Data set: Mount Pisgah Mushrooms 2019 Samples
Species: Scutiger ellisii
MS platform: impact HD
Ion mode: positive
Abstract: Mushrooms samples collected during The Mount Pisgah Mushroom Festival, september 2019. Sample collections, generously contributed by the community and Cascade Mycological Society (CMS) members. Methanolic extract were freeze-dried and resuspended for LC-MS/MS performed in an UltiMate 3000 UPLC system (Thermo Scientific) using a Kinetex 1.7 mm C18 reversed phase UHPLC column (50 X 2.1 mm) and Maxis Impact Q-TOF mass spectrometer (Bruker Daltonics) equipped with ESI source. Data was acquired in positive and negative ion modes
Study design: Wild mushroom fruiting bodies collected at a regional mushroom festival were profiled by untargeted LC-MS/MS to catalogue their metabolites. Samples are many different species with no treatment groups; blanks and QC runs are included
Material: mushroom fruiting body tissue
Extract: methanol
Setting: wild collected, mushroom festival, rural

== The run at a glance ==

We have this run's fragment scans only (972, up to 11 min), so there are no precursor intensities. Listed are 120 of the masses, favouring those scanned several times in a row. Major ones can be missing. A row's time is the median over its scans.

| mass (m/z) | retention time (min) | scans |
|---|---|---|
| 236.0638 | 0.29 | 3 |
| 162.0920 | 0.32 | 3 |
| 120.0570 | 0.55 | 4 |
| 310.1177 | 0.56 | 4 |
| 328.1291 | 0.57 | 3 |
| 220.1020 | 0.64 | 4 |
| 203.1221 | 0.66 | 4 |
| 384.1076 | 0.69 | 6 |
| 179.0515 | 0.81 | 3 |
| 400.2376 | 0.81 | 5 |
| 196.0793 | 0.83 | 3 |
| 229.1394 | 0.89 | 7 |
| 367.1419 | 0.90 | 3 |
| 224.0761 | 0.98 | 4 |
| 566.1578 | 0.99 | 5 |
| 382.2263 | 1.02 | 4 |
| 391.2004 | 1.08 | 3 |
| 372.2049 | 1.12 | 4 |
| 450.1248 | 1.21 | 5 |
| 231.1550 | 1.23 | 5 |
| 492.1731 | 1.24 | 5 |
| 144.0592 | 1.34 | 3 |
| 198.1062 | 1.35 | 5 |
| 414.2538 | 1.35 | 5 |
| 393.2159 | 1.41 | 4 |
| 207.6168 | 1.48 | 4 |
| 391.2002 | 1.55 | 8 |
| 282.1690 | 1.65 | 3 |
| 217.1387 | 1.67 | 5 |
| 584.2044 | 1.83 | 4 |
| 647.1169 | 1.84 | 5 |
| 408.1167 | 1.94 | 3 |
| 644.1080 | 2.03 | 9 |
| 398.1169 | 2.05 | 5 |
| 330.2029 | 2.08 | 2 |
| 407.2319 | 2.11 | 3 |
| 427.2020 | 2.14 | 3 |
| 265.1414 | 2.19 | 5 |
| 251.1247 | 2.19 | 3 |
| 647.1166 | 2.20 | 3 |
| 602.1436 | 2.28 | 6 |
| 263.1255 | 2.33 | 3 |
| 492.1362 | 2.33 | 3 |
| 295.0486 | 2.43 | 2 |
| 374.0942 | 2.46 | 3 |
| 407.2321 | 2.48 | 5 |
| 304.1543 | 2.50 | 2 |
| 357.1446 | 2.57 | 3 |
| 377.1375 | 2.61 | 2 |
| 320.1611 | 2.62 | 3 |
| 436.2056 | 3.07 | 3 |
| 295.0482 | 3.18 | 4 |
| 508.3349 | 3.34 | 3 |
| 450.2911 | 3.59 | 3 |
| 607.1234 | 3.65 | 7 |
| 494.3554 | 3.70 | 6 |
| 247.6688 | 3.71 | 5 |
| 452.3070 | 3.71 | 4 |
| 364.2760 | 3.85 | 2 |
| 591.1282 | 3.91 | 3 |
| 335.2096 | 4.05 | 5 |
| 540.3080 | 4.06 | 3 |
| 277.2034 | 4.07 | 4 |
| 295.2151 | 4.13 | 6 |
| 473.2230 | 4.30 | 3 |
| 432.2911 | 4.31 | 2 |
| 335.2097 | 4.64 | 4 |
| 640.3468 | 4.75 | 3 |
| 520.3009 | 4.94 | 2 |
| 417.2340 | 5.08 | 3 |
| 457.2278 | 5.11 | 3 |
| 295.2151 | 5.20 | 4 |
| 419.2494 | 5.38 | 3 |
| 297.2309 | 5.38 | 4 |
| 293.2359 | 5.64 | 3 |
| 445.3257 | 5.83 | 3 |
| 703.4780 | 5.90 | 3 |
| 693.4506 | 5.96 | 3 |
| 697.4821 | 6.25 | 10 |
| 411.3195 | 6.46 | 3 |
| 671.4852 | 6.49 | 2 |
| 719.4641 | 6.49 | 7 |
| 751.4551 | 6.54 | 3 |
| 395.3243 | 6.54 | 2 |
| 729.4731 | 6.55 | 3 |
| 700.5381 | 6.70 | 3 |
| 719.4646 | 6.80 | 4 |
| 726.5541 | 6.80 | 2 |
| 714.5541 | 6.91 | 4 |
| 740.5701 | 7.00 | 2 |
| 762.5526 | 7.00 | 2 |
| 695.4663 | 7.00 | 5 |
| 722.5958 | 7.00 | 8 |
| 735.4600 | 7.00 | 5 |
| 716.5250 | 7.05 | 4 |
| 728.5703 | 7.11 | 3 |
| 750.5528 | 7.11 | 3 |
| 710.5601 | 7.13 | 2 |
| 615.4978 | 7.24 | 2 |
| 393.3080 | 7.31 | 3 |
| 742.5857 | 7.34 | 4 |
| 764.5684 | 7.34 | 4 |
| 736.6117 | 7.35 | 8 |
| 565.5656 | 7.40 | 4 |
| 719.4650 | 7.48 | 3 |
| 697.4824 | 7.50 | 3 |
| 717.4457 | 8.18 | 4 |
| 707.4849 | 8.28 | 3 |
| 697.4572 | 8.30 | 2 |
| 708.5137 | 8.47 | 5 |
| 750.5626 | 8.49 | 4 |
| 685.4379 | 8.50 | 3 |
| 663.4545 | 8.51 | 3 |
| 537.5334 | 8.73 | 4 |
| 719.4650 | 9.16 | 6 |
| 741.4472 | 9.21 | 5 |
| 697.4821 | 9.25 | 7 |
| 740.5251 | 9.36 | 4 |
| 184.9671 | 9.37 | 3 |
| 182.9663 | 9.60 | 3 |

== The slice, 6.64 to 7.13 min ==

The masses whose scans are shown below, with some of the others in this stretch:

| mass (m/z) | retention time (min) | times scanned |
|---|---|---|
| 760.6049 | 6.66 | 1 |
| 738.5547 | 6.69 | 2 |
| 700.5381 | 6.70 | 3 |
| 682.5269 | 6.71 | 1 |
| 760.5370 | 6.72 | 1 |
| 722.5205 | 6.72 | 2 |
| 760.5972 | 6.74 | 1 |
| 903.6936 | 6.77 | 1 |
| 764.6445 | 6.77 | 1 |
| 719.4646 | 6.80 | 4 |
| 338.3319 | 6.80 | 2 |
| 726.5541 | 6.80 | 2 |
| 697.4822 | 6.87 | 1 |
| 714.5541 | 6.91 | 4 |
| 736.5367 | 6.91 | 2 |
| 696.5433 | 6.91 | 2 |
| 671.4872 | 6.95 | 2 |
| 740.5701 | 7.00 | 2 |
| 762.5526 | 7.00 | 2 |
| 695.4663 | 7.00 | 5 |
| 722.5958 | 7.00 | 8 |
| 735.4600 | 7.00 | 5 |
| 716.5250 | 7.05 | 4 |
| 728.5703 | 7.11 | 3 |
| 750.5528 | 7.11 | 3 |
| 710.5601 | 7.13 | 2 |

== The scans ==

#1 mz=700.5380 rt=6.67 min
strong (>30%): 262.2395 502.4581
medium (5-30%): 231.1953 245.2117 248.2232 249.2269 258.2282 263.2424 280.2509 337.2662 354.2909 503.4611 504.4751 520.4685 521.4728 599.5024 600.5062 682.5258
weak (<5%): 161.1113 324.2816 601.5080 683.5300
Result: Ion formula probably C39H74NO9+.

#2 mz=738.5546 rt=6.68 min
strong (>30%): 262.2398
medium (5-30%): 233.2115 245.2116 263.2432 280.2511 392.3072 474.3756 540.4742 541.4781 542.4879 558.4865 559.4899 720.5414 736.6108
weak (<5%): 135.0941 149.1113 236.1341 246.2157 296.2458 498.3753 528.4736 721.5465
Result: Ion formula probably C42H76NO9+. A better scan would help confirm this.

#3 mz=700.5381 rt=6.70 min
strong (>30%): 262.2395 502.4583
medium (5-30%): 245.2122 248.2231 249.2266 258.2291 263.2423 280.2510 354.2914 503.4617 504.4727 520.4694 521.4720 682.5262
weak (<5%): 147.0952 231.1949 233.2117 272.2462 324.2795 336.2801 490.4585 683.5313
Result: Ion formula probably C39H74NO9+.

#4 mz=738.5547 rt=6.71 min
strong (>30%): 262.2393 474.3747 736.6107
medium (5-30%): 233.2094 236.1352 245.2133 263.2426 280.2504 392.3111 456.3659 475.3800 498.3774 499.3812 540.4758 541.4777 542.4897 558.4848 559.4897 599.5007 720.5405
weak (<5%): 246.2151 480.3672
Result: Ion formula probably C42H76NO9+. A better scan would help confirm this.

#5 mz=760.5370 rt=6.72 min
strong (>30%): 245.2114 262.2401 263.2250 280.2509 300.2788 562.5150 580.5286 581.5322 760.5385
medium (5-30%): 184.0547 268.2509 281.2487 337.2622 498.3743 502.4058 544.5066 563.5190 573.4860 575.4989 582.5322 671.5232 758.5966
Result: Ion formula probably C42H75NNaO9+. This ion alone may not settle the call. Estimated probability 0.77.
Peak formulas, by exact mass:
245.2114 C14H29O3+
263.2250 C17H29NO+•
281.2487 C18H33O2+
337.2622 C20H35NO3+•
498.3743 C26H53NNaO6+
562.5150 C34H69NNaO3+
575.4989 C35H68NaO4+
760.5385 C42H75NNaO9+ (precursor)

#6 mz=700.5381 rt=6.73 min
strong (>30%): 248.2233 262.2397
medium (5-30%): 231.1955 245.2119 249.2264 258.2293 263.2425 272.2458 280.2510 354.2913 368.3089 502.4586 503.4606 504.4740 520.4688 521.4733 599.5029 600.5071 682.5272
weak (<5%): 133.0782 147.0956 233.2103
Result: Ion formula probably C39H74NO9+.

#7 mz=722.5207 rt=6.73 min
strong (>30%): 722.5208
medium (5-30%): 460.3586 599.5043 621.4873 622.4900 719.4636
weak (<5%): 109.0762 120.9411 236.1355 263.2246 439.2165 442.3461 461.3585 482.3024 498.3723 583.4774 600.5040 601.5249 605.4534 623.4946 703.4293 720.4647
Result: Small ions: 109.0762 C6H9N2+.

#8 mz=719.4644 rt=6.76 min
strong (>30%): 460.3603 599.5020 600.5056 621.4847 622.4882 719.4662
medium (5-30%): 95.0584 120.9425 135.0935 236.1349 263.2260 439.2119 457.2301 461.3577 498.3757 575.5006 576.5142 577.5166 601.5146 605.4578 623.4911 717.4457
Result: Tentatively the lipid PA 36:4 (C39H69O8P, [M+Na]+).

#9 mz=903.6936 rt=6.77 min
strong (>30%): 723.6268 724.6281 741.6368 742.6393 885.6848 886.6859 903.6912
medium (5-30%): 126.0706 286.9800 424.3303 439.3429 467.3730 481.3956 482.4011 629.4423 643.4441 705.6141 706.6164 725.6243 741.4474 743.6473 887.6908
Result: Losses from the precursor: C6H10O5 to 741.6368, C6H12O6 to 723.6268.

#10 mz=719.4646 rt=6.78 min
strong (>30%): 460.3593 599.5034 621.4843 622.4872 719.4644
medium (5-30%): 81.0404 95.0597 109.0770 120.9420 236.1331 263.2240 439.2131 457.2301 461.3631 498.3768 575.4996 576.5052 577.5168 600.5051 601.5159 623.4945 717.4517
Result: Tentatively the lipid PA 36:4 (C39H69O8P, [M+Na]+). Estimated probability 0.53.
Peak formulas, by exact mass:
457.2301 C21H39NaO7P+
577.5168 C37H69O4+
599.5034 C37H68NaO4+
621.4843 C39H66NaO4+
719.4644 C39H69NaO8P+ (precursor)

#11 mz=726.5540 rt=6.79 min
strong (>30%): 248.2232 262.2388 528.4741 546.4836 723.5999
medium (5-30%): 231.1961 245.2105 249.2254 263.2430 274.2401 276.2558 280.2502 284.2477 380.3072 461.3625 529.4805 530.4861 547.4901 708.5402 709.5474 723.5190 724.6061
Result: Likely the lipid HexCer 35:3;O3 (C41H75NO9, [M+H]+). Estimated probability 0.81.
Peak formulas, by exact mass:
231.1961 C13H27O3+
245.2105 C14H29O3+
248.2232 C13H30NO3+
262.2388 C14H32NO3+
380.3072 C27H40O+•
461.3625 C29H49O4+
529.4805 C32H65O5+
547.4901 C39H63O+
708.5402 C41H74NO8+
709.5474 C41H75NO8+•

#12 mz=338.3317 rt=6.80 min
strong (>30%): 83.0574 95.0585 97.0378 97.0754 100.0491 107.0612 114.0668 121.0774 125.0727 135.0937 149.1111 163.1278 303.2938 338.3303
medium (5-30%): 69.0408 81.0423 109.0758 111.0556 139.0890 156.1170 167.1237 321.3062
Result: Losses from the precursor: H2O + NH3 to 303.2938. Small ions: 111.0556 C5H7N2O+, 109.0758 C6H9N2+, 97.0754 C5H9N2+.

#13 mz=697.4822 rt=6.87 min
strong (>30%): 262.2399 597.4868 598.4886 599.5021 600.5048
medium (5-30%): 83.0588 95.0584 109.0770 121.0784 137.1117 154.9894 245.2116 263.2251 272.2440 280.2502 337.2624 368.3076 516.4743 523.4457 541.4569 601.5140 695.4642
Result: Comes out with scan 8, and together they fit one molecule, C39H69O8P, as [M+Na]+ there and [M+H]+ here. The ion is then C39H70O8P+.

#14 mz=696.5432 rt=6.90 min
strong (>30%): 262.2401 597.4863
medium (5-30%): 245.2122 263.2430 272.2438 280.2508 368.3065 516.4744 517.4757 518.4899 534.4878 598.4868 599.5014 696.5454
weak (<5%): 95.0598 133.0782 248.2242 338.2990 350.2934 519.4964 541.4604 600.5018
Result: Ion formula probably C40H74NO8+. This ion alone may not settle the call.

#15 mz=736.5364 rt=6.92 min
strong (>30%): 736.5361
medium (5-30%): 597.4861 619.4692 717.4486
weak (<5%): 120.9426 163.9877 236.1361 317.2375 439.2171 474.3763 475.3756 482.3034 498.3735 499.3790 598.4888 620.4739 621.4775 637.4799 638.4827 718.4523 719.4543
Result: Tentatively the lipid HexCer 34:2;O3 (C40H75NO9, [M+Na]+). This ion alone may not settle the call. Estimated probability 0.70.
Peak formulas, by exact mass:
474.3763 C26H52NO6+
736.5361 C40H75NNaO9+ (precursor)

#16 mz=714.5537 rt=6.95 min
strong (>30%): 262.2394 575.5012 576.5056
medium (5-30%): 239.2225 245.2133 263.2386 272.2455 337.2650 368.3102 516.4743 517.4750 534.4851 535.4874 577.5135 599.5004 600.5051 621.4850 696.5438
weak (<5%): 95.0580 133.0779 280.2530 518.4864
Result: Appears at about the same time as scan 15, and together they fit one molecule, C40H75NO9, as [M+Na]+ there and [M+H]+ here. Tentatively the lipid HexCer 34:2;O3 (C40H75NO9, [M+H]+). Estimated probability 0.52.
Peak formulas, by exact mass:
245.2133 C17H27N+•
534.4851 C34H64NO3+
535.4874 C38H63O+
575.5012 C37H67O4+
599.5004 C39H67O4+
696.5438 C40H74NO8+

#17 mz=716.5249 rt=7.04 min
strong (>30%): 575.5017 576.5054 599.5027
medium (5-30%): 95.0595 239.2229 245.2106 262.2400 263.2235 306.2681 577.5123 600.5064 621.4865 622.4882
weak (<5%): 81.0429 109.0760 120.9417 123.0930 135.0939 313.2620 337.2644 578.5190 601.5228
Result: phosphatidylethanolamine; PE 34:2; C39H74NO8P; [M+H]+.
Peak formulas, by exact mass:
245.2106 C14H29O3+
575.5017 C37H67O4+
621.4865 C34H70O7P+

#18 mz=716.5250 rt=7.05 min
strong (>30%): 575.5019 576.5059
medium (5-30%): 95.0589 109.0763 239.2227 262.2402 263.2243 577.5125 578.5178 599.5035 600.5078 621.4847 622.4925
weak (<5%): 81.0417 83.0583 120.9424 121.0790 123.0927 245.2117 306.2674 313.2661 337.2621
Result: phosphatidylethanolamine; PE 34:2; C39H74NO8P; [M+H]+.
Peak formulas, by exact mass:
263.2243 C17H29NO+•
575.5019 C37H67O4+
621.4847 C34H70O7P+

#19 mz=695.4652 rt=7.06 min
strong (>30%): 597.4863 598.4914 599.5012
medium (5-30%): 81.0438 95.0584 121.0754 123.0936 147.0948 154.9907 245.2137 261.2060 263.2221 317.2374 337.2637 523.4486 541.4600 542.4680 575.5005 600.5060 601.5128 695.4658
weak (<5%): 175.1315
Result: Ion formula probably C39H68O8P+. Estimated probability 0.60.
Peak formulas, by exact mass:
261.2060 C14H29O4+
263.2221 C14H31O4+
541.4600 C36H61O3+
575.5005 C37H67O4+
597.4863 C39H65O4+
599.5012 C39H67O4+
695.4658 C39H68O8P+ (precursor)

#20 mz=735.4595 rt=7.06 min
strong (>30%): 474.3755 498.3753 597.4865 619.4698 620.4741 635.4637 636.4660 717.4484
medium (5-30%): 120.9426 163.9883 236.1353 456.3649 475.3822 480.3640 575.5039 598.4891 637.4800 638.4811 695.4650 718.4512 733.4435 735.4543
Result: Ion formula probably C39H69NaO9P+. A better scan would help confirm this.

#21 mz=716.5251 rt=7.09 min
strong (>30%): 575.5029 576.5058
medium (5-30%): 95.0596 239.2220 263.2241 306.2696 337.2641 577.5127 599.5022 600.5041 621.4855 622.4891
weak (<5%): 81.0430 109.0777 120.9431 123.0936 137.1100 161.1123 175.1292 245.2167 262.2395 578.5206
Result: [M+H]+ of PE 34:2, C39H74NO8P (rule-based lipid annotation).
Peak formulas, by exact mass:
263.2241 C17H29NO+•
575.5029 C37H67O4+
621.4855 C34H70O7P+

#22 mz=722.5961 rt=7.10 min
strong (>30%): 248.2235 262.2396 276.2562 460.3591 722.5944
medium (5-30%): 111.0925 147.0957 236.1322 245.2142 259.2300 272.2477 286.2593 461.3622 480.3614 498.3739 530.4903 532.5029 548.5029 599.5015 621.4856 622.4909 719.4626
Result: Small ions: 111.0925 C6H11N2+.

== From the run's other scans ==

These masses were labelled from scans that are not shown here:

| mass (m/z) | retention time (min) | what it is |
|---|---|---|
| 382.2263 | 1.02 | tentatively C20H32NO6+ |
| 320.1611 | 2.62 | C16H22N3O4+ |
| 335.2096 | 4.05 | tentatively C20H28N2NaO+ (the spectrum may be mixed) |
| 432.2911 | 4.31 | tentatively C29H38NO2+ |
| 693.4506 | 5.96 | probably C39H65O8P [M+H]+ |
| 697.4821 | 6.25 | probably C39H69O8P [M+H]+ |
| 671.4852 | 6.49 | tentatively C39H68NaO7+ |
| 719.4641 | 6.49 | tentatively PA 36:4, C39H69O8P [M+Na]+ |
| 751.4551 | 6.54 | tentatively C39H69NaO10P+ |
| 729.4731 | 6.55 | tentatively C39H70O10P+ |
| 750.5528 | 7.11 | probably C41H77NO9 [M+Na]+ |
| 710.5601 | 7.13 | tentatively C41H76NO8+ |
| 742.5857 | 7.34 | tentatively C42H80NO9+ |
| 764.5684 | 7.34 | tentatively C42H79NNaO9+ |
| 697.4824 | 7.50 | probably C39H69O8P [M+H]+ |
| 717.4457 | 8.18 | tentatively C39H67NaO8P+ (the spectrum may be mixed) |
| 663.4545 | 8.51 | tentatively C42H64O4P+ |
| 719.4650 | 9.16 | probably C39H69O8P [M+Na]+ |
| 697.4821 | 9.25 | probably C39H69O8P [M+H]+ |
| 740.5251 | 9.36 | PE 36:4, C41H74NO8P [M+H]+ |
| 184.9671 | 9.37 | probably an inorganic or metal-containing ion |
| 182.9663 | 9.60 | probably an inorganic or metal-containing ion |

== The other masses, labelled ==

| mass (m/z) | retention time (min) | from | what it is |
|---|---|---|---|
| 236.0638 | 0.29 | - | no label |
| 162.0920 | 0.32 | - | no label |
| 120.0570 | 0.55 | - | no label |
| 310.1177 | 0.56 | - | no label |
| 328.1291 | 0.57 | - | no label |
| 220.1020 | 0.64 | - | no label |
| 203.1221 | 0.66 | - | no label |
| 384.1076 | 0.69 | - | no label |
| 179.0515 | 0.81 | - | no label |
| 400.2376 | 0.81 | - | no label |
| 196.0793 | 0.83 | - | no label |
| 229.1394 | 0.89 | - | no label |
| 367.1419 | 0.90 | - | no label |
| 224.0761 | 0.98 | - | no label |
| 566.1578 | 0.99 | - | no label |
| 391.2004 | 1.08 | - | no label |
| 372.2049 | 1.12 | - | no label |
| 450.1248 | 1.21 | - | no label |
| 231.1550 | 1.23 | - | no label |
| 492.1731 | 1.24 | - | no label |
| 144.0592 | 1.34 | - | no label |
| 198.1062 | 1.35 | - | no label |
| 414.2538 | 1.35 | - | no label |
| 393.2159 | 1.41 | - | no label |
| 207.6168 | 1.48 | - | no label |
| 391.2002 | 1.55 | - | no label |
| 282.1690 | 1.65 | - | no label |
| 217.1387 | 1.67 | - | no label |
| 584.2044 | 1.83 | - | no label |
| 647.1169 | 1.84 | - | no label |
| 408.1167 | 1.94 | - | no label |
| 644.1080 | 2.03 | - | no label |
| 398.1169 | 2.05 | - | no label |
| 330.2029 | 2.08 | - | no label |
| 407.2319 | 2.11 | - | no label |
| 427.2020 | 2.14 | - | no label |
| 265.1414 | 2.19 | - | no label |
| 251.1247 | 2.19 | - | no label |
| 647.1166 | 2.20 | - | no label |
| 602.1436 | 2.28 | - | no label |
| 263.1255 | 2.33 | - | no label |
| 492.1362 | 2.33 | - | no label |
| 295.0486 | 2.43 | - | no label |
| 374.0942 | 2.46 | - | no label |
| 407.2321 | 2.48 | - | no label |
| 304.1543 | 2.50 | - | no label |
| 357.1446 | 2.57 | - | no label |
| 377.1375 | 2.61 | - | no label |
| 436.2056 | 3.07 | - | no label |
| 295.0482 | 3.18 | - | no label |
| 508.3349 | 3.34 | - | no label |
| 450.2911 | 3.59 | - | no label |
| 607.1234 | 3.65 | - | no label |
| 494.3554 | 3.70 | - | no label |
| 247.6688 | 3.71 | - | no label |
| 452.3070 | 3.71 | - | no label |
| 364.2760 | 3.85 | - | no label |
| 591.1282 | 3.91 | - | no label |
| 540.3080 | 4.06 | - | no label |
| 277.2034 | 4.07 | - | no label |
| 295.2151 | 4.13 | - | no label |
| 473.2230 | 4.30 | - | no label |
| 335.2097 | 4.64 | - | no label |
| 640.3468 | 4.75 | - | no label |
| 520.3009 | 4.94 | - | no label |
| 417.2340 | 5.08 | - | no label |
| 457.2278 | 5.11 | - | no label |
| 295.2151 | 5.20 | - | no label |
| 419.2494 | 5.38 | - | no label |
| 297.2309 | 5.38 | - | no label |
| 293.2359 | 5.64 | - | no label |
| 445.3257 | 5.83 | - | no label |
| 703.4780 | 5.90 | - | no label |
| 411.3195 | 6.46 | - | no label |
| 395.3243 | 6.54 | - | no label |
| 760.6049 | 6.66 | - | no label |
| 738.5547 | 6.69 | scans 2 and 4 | tentatively C42H76NO9+ |
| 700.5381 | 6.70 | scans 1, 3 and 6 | tentatively C39H74NO9+ |
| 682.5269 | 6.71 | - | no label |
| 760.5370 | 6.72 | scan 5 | tentatively C42H75NNaO9+ |
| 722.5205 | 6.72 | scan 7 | no label |
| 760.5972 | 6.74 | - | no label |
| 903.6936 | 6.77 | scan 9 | no label |
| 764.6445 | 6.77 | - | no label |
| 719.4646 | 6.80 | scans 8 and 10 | tentatively PA 36:4, C39H69O8P [M+Na]+ |
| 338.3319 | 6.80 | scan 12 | no label |
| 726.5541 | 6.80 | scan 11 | likely HexCer 35:3;O3, C41H75NO9 [M+H]+ |
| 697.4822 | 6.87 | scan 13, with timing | probably [M+H]+ of the molecule that gives 719.4646 (tentatively PA 36:4) |
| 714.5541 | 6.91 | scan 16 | tentatively HexCer 34:2;O3, C40H75NO9 [M+H]+ |
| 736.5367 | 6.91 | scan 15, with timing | probably [M+Na]+ of the molecule that gives 714.5541 (tentatively HexCer 34:2;O3) |
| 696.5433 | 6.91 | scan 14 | tentatively C40H74NO8+ |
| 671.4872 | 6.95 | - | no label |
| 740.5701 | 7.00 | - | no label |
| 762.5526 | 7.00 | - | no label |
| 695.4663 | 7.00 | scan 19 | tentatively C39H68O8P+ |
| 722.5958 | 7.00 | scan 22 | no label |
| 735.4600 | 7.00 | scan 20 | tentatively C39H69NaO9P+ |
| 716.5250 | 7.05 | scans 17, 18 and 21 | PE 34:2, C39H74NO8P [M+H]+ |
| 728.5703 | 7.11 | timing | probably [M+H]+ of the molecule that gives 750.5528 (C41H77NO9) |
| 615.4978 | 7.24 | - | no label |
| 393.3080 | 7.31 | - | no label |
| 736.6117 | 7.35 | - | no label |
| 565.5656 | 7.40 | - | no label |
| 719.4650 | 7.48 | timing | probably [M+Na]+ of the molecule that gives 697.4824 (C39H69O8P) |
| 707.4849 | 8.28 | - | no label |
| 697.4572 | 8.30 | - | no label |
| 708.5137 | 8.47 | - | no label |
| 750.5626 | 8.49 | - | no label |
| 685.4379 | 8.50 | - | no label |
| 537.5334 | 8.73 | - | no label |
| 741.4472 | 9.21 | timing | probably [M+2Na-H]+ of the molecule that gives 697.4821 (C39H69O8P) |

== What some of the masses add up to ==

- At 6.80 min, 2 masses probably come from one molecule, tentatively PA 36:4 (C39H69O8P): 719.4646 [M+Na]+ and 697.4822 [M+H]+.
- At 6.91 min, 2 masses probably come from one molecule, tentatively HexCer 34:2;O3 (C40H75NO9): 714.5541 [M+H]+ and 736.5367 [M+Na]+.
- At 7.11 min, 2 masses probably come from one molecule, C41H77NO9: 750.5528 [M+Na]+ and 728.5703 [M+H]+.
- At 7.50 min, 2 masses probably come from one molecule, C39H69O8P: 697.4824 [M+H]+ and 719.4650 [M+Na]+.
- At 9.25 min, 2 masses probably come from one molecule, C39H69O8P: 697.4821 [M+H]+ and 741.4472 [M+2Na-H]+.